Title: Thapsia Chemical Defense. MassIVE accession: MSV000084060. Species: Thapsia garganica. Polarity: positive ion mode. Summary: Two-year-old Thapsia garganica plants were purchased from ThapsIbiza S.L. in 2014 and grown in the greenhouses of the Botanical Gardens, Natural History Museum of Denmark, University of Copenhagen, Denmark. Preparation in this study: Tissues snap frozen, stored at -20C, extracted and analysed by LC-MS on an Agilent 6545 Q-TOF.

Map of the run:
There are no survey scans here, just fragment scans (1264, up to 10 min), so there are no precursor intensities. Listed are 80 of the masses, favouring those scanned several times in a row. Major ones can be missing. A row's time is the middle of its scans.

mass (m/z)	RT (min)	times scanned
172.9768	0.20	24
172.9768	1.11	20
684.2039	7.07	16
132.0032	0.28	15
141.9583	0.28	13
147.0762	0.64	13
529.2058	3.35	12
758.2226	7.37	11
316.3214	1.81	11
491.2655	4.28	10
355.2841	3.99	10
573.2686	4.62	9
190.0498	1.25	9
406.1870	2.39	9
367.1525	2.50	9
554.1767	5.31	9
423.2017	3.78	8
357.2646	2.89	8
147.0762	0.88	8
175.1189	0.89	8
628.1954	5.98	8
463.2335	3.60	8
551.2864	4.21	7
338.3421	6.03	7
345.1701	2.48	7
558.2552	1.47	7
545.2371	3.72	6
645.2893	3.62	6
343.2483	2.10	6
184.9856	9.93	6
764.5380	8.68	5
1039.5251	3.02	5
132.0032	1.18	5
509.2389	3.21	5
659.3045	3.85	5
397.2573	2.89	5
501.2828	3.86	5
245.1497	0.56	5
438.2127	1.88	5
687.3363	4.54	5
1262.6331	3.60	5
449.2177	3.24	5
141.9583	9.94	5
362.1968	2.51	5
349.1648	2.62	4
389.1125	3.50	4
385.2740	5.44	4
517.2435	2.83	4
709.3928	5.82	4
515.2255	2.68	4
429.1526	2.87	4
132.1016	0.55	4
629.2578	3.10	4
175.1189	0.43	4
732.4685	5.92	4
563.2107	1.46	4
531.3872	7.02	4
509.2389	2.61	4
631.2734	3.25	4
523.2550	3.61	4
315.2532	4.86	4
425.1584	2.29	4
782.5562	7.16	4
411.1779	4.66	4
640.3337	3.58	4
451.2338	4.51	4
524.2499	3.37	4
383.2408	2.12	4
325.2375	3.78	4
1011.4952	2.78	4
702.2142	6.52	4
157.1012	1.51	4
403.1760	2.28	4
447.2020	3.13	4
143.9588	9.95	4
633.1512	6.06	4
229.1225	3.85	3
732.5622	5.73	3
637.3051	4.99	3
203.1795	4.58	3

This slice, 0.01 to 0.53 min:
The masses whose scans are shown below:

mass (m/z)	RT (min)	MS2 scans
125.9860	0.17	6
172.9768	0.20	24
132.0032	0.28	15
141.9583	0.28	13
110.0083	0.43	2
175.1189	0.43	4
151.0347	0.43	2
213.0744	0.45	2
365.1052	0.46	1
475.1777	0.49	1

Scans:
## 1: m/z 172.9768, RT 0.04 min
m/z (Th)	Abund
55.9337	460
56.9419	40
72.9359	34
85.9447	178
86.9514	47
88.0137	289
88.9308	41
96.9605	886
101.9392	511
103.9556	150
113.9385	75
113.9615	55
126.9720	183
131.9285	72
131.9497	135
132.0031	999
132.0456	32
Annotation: Likely inorganic or metal-containing ion. (p = 0.80)

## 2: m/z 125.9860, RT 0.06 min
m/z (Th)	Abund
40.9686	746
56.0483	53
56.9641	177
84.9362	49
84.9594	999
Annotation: Likely inorganic or metal-containing ion. (p = 0.80)

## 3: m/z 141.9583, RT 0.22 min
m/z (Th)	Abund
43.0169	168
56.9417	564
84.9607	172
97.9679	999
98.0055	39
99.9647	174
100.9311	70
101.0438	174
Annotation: Likely inorganic or metal-containing ion. (p = 0.80)

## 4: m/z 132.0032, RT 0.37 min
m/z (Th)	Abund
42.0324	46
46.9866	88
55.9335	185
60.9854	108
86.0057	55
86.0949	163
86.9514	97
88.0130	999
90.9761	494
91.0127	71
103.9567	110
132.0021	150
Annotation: Likely salt cluster ion: C3H4NO2Na2+. This scan alone may not settle the call. (p = 0.95)

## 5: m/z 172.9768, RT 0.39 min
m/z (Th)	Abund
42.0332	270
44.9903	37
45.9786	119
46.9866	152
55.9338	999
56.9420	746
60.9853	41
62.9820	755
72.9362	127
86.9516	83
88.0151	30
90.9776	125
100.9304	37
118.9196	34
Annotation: Likely inorganic or metal-containing ion. (p = 0.80)

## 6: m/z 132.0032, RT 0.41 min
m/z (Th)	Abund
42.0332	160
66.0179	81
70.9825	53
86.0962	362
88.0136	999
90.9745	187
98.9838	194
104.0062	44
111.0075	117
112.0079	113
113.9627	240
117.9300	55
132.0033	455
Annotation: Likely salt cluster ion: C3H4NO2Na2+. This scan alone may not settle the call. (p = 0.94)

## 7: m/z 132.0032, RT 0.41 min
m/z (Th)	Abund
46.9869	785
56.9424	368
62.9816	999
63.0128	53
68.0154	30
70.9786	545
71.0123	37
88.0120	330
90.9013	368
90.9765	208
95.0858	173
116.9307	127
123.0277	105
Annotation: Likely salt cluster ion: C3H4NO2Na2+. This scan alone may not settle the call. (p = 0.95)

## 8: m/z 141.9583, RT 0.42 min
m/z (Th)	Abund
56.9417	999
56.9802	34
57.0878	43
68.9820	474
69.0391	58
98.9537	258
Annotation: Likely inorganic or metal-containing ion. This scan alone may not settle the call. (p = 0.69)

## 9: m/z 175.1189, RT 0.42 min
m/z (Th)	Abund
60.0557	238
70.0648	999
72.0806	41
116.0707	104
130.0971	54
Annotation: Putatively Arginine (C6H14N4O2, [M+H]+): N=C(N)NCCCC(N)C(=O)O. (Organic acids and derivatives / Carboxylic acids and derivatives).
Annotated peaks: 130.0971 C5H12N3O+ | 116.0707 C5H10NO2+ (*CCCC(N)C(=O)O) | 72.0806 C4H10N+ | 70.0648 C4H8N+

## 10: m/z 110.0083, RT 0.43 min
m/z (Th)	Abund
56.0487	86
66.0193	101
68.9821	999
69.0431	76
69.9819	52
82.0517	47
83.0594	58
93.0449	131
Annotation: Best ion formula, uncertain: CH4NO5+. This scan alone may not settle the call. Some main peaks are unassigned, so the spectrum may be mixed.

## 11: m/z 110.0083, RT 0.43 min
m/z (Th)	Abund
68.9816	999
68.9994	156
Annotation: Best ion formula, uncertain: CH4NO5+. This scan alone may not settle the call. Some main peaks are unassigned, so the spectrum may be mixed.

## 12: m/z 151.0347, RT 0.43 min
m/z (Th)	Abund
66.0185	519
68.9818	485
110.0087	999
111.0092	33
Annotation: Best ion formula, uncertain: C3H7N2O5+. This ion alone may not settle the call. (p = 0.73).
Annotated peaks: 110.0087 CH4NO5+

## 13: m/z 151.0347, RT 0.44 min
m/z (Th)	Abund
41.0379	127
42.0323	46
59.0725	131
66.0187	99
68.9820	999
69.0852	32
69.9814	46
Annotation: Best ion formula, uncertain: C3H7N2O5+. This ion alone may not settle the call. Some main peaks are unassigned, so the spectrum may be mixed.

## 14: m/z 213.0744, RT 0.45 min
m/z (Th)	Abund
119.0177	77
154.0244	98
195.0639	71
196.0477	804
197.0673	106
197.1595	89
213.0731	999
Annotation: Comes out with scan 9, and together they fit one molecule, C6H14N4O2, as [M+H]+ there and [M+K]+ here. Going by this scan only: Likely formula C9H10N4O ([M+Na]+, ion C9H10N4NaO+). This scan alone may not settle the call. (p = 0.75).
Annotated peaks: 213.0731 precursor | 196.0477 C9H7N3NaO+ | 195.0639 C9H8N4Na+

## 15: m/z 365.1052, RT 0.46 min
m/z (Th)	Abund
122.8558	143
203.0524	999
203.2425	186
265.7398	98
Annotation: Best ion formula, uncertain: C12H22NaO11+. (p = 0.54). Class: Organooxygen compounds.
Annotated peaks: 203.0524 C6H12NaO6+

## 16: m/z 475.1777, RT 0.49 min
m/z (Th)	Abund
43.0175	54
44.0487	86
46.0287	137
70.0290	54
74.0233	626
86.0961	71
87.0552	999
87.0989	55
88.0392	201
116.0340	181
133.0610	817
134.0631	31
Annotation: Tentative formulas, best first: C17H27N6O10+, score 0.10. Small ions: 116.0340 C4H6NO3+, 88.0392 C3H6NO2+, 87.0552 C3H7N2O+, 86.0961 C5H12N+, 74.0233 C2H4NO2+, 70.0290 C3H4NO+, 44.0487 C2H6N+, 43.0175 C2H3O+.

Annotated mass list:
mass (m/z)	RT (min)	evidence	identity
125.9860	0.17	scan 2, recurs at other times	probably an inorganic or metal-containing ion (perhaps background, or a peak's tail)
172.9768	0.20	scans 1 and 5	probably an inorganic or metal-containing ion
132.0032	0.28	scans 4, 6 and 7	probably a salt cluster ion
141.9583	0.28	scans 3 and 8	probably an inorganic or metal-containing ion
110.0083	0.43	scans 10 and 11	tentatively CH4NO5+ (the spectrum may be mixed)
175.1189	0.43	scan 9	putatively Arginine, C6H14N4O2 [M+H]+
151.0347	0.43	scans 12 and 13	tentatively C3H7N2O5+
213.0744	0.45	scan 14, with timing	probably C9H10N4O [M+Na]+, though it may just be [M+K]+ of the molecule that gives 175.1189 (putatively Arginine)
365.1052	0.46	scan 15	tentatively C12H22NaO11+
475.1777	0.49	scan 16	unlabelled